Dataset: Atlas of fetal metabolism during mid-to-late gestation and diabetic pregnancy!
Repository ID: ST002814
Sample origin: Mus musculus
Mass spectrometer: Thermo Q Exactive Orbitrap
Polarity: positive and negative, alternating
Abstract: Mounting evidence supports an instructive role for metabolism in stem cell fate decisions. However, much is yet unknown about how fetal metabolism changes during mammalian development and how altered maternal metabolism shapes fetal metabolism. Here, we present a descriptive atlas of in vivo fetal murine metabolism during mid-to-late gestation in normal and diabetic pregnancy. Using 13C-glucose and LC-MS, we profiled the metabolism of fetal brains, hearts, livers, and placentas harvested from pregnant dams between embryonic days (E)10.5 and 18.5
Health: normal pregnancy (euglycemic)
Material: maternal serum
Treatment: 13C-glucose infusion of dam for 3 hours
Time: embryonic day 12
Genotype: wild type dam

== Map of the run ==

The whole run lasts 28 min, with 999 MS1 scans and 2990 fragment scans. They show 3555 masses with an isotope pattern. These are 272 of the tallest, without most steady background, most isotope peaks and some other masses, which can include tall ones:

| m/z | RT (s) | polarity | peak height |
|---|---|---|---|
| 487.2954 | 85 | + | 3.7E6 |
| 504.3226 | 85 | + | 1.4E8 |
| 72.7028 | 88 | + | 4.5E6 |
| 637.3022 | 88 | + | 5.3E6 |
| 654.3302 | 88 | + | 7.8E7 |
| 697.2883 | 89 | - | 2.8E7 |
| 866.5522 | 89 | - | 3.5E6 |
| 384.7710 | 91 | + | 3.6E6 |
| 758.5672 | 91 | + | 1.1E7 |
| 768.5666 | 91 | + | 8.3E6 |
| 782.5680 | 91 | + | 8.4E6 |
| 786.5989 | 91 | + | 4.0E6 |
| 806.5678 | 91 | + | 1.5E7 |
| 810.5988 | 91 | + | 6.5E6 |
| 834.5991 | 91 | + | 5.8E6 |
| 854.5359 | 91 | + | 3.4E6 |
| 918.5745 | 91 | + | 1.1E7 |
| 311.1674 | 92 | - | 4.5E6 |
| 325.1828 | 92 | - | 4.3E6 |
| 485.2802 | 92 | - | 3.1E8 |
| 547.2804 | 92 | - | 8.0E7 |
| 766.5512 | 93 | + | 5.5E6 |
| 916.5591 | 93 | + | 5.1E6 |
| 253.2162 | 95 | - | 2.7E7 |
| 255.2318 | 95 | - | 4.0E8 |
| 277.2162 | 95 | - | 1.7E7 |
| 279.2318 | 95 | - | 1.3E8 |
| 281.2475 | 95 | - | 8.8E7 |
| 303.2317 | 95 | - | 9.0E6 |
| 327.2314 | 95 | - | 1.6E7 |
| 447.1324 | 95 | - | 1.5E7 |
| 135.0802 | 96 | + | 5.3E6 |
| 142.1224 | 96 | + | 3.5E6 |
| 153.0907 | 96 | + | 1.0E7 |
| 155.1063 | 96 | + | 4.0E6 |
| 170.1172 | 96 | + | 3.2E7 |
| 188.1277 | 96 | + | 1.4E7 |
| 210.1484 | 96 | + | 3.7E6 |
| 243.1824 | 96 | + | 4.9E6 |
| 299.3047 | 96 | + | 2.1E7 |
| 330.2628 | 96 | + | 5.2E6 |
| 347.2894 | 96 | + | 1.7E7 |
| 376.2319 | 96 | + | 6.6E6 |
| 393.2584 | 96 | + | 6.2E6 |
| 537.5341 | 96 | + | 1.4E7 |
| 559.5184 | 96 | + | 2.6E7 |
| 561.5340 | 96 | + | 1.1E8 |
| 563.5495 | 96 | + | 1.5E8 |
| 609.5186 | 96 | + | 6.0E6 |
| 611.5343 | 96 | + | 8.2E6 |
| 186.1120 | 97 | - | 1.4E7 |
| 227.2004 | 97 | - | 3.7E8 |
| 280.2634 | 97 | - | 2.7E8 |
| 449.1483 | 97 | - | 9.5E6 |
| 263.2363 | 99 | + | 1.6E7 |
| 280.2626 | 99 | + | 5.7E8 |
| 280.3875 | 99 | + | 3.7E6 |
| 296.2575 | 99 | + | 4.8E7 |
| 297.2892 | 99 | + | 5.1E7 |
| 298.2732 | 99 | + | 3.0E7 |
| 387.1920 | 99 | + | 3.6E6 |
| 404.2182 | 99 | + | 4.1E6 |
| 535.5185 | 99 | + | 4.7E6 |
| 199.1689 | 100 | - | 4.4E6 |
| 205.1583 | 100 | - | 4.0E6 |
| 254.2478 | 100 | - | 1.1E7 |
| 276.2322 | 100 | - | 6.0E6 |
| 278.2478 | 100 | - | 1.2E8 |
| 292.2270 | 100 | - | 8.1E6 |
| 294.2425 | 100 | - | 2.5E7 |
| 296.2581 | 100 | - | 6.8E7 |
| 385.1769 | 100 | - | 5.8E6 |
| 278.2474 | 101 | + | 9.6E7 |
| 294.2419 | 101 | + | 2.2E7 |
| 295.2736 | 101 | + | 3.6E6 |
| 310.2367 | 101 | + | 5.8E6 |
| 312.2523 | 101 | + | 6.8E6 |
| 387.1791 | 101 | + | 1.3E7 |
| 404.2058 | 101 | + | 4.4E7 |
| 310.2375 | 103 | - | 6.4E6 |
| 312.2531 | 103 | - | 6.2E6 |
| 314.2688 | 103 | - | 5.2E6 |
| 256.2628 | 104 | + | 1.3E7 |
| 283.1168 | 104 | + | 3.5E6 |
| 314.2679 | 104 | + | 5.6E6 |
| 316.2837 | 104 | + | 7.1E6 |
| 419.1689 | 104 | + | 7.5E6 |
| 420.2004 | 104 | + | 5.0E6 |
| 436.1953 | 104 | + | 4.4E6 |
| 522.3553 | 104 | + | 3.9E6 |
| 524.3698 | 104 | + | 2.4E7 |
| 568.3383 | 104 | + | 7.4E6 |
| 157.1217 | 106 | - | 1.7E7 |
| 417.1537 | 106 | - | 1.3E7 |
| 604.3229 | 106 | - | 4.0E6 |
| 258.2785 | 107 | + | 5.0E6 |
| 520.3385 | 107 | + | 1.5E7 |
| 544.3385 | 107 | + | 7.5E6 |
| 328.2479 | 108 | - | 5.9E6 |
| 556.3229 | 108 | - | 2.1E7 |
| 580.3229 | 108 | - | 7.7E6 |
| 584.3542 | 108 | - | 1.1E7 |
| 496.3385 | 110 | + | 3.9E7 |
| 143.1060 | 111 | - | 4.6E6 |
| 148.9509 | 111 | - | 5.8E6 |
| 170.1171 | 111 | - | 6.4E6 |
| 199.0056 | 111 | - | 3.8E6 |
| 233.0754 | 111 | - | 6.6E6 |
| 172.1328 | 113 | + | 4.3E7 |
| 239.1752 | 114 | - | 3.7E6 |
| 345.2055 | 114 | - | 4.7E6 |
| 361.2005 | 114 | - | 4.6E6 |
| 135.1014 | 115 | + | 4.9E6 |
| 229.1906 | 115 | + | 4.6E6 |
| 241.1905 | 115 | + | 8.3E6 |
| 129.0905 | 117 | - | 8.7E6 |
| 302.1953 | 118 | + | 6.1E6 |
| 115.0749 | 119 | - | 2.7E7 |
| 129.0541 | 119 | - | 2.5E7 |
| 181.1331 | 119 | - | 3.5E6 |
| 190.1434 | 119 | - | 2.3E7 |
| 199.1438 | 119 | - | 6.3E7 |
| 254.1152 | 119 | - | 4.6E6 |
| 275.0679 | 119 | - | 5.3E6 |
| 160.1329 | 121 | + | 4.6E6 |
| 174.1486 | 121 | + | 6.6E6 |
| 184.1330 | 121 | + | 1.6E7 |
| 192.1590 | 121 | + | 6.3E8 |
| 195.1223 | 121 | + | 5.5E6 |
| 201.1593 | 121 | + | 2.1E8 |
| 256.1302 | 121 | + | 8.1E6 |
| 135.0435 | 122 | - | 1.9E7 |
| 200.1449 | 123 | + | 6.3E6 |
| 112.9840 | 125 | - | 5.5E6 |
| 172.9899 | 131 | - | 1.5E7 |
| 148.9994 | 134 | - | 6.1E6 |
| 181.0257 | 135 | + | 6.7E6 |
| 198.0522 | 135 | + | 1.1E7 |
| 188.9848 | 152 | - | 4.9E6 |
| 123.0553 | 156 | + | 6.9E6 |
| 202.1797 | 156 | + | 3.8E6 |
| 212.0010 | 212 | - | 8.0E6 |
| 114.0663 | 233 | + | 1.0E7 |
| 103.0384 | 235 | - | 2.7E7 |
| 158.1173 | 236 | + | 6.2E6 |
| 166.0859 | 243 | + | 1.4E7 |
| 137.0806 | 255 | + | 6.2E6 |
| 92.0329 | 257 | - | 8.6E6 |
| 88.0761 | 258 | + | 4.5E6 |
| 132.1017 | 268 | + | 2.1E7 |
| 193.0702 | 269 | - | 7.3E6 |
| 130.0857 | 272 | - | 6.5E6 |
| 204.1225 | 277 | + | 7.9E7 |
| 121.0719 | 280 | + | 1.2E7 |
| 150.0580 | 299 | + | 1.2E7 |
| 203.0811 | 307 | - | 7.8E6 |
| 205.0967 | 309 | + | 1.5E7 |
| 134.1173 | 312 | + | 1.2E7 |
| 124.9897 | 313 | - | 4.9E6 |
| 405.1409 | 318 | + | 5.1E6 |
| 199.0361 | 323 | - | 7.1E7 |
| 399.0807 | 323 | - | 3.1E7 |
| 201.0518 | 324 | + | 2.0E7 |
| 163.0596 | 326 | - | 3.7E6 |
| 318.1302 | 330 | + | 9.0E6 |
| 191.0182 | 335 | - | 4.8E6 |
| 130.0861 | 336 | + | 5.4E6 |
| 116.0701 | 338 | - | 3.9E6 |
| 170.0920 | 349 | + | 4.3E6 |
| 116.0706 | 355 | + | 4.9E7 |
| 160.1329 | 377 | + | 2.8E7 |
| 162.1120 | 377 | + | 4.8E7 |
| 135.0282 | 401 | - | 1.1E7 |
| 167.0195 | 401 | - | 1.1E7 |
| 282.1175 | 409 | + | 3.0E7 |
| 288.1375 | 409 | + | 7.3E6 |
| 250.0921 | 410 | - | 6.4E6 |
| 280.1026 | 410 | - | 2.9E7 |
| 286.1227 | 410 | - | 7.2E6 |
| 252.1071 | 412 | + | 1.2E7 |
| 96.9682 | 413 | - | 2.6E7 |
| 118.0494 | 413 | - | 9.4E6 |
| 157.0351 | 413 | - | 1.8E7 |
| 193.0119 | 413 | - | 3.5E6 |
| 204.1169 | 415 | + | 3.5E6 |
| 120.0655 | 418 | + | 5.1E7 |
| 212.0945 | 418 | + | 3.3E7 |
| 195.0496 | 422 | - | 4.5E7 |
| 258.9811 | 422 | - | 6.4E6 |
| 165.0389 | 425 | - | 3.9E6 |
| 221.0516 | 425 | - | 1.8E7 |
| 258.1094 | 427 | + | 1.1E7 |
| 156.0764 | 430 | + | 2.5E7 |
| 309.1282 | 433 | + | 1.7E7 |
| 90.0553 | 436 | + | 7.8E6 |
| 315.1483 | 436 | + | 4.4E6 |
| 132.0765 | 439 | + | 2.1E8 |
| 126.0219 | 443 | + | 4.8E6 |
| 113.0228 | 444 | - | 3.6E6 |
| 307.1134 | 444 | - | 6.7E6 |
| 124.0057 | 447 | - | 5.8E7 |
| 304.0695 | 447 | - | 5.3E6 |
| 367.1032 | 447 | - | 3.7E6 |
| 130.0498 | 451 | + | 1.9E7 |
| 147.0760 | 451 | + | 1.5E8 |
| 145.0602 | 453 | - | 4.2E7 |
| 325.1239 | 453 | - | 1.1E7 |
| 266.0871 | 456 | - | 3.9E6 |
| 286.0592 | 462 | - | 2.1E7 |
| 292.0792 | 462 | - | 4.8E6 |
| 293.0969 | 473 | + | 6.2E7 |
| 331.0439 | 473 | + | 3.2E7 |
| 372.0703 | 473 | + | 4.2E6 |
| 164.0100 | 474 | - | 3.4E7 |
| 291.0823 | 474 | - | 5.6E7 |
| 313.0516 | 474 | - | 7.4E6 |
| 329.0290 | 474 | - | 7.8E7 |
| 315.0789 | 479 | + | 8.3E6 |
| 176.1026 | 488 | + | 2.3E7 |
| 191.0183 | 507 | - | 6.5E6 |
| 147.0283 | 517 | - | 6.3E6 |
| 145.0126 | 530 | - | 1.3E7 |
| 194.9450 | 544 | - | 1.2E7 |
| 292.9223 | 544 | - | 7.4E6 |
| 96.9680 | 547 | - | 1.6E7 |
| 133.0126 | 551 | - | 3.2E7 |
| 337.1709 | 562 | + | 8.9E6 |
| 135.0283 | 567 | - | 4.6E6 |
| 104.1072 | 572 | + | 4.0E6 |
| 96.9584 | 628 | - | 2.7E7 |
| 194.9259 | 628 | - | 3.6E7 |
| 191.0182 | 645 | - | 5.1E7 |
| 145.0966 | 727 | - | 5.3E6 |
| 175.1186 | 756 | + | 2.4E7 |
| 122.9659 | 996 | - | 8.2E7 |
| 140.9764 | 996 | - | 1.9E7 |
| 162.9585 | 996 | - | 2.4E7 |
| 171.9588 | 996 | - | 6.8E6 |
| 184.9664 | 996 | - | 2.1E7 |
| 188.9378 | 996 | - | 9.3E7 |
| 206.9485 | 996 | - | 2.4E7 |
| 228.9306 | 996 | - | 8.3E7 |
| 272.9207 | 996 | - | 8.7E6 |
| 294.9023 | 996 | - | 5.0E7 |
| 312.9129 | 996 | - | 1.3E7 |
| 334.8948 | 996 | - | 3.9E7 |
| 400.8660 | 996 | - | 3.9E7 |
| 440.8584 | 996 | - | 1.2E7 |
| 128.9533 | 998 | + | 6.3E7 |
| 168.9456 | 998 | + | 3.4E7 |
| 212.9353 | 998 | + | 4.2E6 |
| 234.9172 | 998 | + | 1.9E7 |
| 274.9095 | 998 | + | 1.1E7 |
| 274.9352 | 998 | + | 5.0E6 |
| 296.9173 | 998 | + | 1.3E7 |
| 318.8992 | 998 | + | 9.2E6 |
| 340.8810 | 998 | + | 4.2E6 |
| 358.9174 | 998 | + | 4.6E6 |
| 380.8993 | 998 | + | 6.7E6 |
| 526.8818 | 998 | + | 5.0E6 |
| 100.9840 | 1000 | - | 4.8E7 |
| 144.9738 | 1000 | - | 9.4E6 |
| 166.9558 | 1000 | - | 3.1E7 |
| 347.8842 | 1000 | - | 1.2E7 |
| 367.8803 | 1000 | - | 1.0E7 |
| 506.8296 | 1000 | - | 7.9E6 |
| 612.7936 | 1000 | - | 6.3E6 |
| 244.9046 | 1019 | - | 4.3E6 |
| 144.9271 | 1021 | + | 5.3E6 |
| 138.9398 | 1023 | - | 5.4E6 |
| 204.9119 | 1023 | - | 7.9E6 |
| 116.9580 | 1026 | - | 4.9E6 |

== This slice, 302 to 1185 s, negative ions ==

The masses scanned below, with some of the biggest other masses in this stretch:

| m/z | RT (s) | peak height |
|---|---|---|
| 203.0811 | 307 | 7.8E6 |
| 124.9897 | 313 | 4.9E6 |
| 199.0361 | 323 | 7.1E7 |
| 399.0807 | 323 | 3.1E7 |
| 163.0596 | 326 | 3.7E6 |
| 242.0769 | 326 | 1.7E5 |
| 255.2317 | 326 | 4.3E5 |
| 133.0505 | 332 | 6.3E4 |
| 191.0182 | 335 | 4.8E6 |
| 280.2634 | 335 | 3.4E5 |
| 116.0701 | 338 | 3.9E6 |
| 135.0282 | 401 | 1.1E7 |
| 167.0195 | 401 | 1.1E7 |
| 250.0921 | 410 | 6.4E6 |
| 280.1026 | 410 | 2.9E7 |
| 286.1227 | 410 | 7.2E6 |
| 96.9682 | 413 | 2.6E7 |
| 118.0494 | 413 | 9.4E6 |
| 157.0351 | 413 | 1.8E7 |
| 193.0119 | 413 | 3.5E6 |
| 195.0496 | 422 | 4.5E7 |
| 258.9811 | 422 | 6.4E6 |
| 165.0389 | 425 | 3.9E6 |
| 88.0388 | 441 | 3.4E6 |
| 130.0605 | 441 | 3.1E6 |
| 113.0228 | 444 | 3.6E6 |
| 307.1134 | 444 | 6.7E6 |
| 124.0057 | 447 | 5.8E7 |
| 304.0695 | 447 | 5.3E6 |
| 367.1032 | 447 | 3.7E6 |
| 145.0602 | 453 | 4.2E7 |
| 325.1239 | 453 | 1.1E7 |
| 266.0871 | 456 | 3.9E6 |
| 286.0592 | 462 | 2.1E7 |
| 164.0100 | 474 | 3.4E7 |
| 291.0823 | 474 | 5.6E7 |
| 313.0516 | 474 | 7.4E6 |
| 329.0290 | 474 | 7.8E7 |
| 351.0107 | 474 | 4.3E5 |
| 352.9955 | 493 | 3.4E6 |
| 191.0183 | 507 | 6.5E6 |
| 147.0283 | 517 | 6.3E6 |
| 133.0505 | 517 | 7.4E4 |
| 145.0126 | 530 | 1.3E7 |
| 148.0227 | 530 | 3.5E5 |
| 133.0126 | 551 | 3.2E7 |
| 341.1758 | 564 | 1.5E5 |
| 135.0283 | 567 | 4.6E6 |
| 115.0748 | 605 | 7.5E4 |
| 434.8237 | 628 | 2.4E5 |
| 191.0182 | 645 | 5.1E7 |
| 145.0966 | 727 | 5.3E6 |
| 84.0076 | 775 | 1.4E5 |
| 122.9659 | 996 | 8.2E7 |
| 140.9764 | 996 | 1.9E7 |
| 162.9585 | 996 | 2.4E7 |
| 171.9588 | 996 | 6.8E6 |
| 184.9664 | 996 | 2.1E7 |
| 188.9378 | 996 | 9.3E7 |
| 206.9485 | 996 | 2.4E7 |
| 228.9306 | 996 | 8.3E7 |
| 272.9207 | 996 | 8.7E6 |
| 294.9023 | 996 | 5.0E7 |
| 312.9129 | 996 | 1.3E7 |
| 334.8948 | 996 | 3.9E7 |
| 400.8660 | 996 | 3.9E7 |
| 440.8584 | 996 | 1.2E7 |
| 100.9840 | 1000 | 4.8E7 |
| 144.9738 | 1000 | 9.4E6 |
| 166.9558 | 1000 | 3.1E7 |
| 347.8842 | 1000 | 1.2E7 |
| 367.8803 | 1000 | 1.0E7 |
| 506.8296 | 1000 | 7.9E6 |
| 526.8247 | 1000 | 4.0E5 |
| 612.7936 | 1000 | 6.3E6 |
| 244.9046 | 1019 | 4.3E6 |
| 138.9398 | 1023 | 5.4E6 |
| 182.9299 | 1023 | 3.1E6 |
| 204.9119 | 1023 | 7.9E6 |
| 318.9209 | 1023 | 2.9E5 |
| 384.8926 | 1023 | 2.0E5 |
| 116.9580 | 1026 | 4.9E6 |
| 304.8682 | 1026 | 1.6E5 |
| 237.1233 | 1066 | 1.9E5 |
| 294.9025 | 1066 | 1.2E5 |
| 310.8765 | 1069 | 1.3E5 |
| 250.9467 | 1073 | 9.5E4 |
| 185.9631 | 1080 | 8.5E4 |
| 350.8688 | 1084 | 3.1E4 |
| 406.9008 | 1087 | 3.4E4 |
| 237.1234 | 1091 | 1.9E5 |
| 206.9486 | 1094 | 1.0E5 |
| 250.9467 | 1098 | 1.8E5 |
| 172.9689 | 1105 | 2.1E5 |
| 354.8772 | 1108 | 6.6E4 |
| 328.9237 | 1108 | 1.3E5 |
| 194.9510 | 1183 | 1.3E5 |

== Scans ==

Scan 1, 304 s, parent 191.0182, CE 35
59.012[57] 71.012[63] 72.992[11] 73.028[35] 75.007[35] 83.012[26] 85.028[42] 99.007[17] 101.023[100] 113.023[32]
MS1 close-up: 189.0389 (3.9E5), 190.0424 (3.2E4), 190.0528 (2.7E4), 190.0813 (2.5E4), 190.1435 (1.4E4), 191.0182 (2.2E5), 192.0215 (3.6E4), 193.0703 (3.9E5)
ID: Composition C6H7O7-; not identified further. This scan alone may not settle the call. Some main peaks are unassigned, so the spectrum may be mixed.

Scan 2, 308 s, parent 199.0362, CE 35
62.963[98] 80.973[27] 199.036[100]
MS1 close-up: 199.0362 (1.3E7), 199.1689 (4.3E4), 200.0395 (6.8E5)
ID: Ion formula probably C5H12O6P-. Some main peaks are unassigned, so the spectrum may be mixed.

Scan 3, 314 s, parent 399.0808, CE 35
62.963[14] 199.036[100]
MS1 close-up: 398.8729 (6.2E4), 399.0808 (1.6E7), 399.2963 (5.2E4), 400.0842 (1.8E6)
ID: Possibly a dimer of the ion at 199.036. Tentative formulas, best first: C12H20N2O11P- 0.15. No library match.

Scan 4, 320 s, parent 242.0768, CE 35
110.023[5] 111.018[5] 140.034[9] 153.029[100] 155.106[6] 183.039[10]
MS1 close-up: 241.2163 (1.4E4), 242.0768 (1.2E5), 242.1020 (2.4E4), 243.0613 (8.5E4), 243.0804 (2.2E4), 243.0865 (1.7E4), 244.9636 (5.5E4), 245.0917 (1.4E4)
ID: Composition C9H12N3O5-; not identified further. Some main peaks are unassigned, so the spectrum may be mixed.

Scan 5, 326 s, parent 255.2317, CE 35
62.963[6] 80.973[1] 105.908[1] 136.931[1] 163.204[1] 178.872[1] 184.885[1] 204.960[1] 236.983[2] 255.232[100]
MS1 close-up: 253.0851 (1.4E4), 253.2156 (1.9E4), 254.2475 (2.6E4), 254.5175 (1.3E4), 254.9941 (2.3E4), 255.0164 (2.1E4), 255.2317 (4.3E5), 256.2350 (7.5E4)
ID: Ion formula probably C16H31O2-.

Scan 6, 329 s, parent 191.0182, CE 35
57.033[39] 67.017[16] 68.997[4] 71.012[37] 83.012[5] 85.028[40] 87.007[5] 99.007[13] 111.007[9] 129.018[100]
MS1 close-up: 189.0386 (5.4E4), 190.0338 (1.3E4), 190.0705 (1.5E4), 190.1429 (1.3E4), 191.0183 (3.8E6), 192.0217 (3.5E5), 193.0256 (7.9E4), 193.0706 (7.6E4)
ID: Composition C6H7O7-; not identified further. Some main peaks are unassigned, so the spectrum may be mixed.

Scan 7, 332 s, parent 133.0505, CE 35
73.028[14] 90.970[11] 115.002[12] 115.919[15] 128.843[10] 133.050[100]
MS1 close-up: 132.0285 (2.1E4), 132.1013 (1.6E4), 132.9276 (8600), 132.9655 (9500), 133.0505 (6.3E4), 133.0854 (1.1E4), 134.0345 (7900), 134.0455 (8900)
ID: Ion formula probably C5H9O4-.

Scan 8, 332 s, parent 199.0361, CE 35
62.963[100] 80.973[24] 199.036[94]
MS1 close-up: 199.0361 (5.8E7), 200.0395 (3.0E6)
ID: Ion formula probably C5H12O6P-. Some main peaks are unassigned, so the spectrum may be mixed.

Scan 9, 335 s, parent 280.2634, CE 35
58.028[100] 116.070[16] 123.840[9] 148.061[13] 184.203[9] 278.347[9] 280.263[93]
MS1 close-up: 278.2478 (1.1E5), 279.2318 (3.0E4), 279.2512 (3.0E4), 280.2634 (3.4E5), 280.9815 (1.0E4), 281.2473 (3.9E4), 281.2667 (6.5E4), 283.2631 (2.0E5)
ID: Ion formula probably C18H34NO-. This scan alone may not settle the call.

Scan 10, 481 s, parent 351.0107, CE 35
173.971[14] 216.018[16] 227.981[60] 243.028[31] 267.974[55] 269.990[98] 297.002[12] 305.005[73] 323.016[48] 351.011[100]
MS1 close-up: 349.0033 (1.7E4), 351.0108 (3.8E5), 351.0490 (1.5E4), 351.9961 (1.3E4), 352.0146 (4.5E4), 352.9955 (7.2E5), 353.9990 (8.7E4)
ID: Likely metal adduct ion. Estimated probability 0.57.

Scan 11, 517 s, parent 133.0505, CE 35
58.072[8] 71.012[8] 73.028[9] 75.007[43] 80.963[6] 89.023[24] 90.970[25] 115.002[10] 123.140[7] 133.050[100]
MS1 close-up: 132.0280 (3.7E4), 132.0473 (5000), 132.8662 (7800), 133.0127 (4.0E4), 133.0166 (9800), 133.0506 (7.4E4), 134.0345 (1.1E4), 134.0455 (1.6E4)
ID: Ion formula probably C5H9O4-.

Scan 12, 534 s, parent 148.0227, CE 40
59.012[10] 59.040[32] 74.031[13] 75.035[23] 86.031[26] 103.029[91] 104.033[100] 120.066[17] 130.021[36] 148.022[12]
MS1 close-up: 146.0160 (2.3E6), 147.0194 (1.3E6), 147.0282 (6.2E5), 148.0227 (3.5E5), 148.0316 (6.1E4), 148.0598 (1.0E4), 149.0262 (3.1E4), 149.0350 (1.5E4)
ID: Precursor loses CO2 to 104.033. Formula: undetermined. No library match.

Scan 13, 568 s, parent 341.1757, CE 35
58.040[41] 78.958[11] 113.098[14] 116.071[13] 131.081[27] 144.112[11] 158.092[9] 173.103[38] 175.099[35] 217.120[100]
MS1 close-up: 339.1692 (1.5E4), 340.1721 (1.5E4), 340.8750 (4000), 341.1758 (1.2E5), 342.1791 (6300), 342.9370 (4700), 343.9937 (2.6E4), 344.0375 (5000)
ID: Fragments with one fitting formula: 116.071 C5H10NO2-, 113.098 C7H13O-. Formula: undetermined. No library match.

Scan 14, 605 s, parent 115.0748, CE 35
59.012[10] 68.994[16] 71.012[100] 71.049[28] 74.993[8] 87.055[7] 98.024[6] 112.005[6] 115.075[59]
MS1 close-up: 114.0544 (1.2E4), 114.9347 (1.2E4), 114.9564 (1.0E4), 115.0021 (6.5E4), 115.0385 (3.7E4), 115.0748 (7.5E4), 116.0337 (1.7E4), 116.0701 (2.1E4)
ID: Formula: undetermined. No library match. The spectrum may be mixed.

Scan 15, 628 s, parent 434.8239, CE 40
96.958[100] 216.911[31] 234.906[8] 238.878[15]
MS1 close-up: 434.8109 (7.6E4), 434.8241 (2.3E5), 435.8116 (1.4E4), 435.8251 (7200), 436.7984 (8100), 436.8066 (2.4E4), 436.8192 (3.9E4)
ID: Likely inorganic or metal-containing ion. Estimated probability 0.80.

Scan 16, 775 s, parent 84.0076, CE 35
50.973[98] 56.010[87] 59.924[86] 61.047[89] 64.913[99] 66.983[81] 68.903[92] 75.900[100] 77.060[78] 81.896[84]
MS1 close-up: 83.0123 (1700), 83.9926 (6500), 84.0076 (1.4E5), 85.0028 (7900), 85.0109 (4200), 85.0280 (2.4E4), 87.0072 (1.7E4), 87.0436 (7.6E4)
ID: Likely inorganic or metal-containing ion. Estimated probability 0.65.

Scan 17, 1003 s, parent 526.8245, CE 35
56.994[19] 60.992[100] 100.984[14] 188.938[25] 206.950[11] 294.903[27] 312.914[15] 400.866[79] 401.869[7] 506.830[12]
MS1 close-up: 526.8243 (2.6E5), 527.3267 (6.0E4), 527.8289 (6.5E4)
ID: Likely inorganic or metal-containing ion. Estimated probability 0.80.

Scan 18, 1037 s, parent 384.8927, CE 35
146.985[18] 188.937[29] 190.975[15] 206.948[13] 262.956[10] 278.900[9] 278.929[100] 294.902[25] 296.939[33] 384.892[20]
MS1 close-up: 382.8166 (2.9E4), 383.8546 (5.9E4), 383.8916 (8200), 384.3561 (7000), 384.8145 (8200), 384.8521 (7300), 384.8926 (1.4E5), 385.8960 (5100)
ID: Likely inorganic or metal-containing ion. Estimated probability 0.65.

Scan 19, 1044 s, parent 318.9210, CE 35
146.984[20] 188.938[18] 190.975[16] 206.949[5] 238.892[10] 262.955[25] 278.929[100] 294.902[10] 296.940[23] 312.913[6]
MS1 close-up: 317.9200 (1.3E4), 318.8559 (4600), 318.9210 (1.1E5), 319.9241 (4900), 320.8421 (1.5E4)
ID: Likely inorganic or metal-containing ion. Estimated probability 0.65.

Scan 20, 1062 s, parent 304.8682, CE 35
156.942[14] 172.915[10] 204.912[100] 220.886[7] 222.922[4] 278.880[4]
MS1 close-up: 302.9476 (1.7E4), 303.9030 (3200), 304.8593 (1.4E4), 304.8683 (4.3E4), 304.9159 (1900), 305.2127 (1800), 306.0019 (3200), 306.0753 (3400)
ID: Likely inorganic or metal-containing ion. Estimated probability 0.80.

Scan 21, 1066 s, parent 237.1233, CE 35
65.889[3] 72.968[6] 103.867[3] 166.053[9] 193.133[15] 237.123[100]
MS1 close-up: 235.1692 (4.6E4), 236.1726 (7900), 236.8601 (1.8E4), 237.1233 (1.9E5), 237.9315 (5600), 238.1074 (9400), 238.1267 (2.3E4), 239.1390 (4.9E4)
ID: Ion formula probably C12H17N2O3-. This scan alone may not settle the call.

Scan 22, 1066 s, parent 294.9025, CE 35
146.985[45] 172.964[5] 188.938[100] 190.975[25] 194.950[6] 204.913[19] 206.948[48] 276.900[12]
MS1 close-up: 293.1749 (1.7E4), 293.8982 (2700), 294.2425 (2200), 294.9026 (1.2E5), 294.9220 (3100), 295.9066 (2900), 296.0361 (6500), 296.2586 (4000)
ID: Likely inorganic or metal-containing ion. Estimated probability 0.80.

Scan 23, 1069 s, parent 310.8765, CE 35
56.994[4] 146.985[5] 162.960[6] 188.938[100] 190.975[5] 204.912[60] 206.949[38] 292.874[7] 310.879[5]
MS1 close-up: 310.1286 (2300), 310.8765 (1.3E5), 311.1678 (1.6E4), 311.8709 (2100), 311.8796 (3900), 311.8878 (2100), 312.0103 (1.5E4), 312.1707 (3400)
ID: Likely inorganic or metal-containing ion. Estimated probability 0.80.

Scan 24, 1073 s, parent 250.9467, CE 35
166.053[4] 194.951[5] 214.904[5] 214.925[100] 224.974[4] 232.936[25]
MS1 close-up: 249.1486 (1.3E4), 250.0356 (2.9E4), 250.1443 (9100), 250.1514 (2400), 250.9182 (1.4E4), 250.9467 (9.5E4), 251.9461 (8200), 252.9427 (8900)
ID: Likely inorganic or metal-containing ion. Estimated probability 0.80.

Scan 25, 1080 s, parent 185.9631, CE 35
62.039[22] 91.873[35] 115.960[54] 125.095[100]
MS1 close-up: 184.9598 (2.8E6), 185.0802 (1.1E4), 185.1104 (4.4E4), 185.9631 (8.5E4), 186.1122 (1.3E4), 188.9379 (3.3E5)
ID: Likely inorganic or metal-containing ion. This scan alone may not settle the call. Estimated probability 0.78.

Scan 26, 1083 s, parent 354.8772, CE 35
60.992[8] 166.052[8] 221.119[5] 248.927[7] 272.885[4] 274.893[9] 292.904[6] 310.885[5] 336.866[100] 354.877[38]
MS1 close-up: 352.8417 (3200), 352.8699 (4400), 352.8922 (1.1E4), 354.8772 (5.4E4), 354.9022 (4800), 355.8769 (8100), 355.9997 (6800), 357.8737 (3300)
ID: Likely inorganic or metal-containing ion. Estimated probability 0.80.

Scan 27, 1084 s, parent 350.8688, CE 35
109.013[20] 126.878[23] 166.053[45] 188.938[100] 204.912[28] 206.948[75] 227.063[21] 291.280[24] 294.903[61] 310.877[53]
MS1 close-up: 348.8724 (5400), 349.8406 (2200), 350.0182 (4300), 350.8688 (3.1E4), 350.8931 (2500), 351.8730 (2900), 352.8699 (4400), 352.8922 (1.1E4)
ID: Likely inorganic or metal-containing ion. Estimated probability 0.80.

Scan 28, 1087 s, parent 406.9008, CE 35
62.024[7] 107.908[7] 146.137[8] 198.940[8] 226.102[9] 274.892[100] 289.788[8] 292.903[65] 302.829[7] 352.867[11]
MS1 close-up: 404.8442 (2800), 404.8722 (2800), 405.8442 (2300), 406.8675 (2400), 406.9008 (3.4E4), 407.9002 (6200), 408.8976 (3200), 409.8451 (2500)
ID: Likely inorganic or metal-containing ion. Estimated probability 0.80.

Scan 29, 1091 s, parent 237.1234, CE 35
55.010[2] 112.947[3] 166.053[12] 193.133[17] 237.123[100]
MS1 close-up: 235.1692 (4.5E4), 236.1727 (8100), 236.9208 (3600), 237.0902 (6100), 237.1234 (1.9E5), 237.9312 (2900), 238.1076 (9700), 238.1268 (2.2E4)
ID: Ion formula probably C12H17N2O3-.

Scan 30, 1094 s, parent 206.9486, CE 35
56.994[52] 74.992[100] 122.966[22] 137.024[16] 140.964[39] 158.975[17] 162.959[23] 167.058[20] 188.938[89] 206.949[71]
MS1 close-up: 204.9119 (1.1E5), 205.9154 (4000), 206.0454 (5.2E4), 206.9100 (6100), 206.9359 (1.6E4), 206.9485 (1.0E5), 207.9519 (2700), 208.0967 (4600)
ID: Precursor loses H2O to 188.938, CO2 to 162.959. Formula: undetermined. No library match.

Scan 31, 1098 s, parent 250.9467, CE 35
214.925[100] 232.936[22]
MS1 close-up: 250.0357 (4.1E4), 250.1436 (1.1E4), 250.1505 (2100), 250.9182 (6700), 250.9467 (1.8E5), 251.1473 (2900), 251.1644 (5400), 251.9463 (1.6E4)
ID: Likely inorganic or metal-containing ion. Estimated probability 0.80.

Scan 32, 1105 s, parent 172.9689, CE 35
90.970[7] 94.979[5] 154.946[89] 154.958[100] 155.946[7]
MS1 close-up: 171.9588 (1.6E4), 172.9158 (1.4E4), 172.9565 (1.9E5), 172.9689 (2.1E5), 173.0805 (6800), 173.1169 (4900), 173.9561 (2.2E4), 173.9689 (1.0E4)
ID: Likely inorganic or metal-containing ion. Estimated probability 0.80. The spectrum may be mixed.

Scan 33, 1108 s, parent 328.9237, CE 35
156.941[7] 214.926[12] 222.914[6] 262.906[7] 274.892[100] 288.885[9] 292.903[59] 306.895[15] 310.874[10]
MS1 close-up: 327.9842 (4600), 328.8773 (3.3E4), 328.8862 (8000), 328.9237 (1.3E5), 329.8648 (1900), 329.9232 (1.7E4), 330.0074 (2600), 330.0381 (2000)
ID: Likely inorganic or metal-containing ion. Estimated probability 0.80.

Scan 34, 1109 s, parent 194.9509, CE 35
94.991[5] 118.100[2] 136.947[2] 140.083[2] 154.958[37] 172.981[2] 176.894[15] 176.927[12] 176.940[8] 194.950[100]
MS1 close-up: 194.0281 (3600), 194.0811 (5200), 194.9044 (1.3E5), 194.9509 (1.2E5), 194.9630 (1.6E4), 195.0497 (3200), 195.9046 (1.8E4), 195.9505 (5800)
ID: Likely inorganic or metal-containing ion. Estimated probability 0.80. The spectrum may be mixed.

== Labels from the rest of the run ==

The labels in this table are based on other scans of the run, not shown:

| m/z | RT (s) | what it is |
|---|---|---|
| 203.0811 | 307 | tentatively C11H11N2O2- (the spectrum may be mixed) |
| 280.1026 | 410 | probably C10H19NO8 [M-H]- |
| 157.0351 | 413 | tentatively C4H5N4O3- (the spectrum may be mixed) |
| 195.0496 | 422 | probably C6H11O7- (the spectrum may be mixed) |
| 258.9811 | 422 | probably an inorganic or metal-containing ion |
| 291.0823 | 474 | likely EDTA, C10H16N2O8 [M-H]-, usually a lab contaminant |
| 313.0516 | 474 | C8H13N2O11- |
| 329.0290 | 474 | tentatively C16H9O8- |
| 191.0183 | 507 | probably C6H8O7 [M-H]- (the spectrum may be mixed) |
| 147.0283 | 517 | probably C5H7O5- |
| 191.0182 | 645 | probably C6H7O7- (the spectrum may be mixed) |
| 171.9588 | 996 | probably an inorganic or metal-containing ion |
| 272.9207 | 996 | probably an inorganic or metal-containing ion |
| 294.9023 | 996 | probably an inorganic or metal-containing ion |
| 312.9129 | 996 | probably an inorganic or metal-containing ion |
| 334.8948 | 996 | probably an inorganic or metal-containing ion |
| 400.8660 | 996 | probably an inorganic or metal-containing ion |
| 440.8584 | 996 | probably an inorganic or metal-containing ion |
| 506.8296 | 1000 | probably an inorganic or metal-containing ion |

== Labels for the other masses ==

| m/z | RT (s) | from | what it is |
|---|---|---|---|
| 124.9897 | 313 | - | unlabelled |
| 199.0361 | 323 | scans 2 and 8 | tentatively C5H12O6P- (the spectrum may be mixed) |
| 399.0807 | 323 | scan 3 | unlabelled |
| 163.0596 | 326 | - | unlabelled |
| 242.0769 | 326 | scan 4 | probably C9H12N3O5- (the spectrum may be mixed) |
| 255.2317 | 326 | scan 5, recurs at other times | tentatively C16H31O2- (perhaps background, or a peak's tail) |
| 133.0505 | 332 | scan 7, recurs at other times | tentatively C5H9O4- (perhaps background, or a peak's tail) |
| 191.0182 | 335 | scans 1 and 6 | probably C6H7O7- (the spectrum may be mixed) |
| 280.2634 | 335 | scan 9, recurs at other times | tentatively C18H34NO- (perhaps background, or a peak's tail) |
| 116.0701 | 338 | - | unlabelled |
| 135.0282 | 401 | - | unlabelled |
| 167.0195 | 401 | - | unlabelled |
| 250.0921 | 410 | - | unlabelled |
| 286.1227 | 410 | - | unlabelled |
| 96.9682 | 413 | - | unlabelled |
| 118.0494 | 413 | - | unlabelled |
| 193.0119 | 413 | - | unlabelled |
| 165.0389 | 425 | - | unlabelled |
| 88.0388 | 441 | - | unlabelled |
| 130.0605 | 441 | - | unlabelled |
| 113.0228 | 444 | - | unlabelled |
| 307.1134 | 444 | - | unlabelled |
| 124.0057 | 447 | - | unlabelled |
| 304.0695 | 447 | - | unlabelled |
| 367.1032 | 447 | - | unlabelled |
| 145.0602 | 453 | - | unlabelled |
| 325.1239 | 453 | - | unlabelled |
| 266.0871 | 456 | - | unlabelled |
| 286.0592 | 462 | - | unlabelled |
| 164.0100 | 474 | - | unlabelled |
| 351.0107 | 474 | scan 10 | probably a metal adduct ion |
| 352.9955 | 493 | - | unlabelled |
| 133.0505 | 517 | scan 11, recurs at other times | tentatively C5H9O4- (perhaps background, or a peak's tail) |
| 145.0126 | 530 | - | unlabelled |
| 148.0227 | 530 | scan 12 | unlabelled |
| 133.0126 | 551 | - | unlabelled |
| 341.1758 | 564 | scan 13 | unlabelled |
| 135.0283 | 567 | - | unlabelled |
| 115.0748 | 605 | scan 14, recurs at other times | unlabelled (perhaps background, or a peak's tail) |
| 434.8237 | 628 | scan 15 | probably an inorganic or metal-containing ion |
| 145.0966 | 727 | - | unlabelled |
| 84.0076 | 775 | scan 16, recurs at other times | probably an inorganic or metal-containing ion (perhaps background, or a peak's tail) |
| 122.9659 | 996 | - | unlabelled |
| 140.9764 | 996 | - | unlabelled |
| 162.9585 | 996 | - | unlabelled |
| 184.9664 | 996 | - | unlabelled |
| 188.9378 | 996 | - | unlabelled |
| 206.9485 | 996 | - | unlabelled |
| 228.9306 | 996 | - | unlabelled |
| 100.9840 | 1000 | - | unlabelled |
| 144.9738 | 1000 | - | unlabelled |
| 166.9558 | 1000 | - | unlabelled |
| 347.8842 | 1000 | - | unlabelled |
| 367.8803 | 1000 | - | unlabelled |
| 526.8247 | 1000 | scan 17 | probably an inorganic or metal-containing ion |
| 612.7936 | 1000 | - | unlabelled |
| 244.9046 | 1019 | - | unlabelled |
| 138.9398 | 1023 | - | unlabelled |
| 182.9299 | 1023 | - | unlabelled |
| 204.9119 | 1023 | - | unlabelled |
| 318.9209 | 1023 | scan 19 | probably an inorganic or metal-containing ion |
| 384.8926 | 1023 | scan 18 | probably an inorganic or metal-containing ion |
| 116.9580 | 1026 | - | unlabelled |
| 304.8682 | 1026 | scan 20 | probably an inorganic or metal-containing ion |
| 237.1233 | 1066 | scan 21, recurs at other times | tentatively C12H17N2O3- (perhaps background, or a peak's tail) |
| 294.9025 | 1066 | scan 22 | probably an inorganic or metal-containing ion |
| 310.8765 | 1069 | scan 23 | probably an inorganic or metal-containing ion |
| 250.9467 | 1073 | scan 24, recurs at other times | probably an inorganic or metal-containing ion (perhaps background, or a peak's tail) |
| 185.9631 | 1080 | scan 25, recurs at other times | probably an inorganic or metal-containing ion (perhaps background, or a peak's tail) |
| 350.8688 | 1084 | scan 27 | probably an inorganic or metal-containing ion |
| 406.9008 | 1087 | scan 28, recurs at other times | probably an inorganic or metal-containing ion (perhaps background, or a peak's tail) |
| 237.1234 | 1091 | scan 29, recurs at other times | tentatively C12H17N2O3- (perhaps background, or a peak's tail) |
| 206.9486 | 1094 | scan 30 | unlabelled |
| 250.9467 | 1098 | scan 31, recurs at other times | probably an inorganic or metal-containing ion (perhaps background, or a peak's tail) |
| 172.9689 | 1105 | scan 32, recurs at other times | probably an inorganic or metal-containing ion (perhaps background, or a peak's tail) |
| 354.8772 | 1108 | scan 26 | probably an inorganic or metal-containing ion |
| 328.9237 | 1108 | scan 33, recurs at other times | probably an inorganic or metal-containing ion (perhaps background, or a peak's tail) |
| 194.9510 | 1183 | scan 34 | probably an inorganic or metal-containing ion |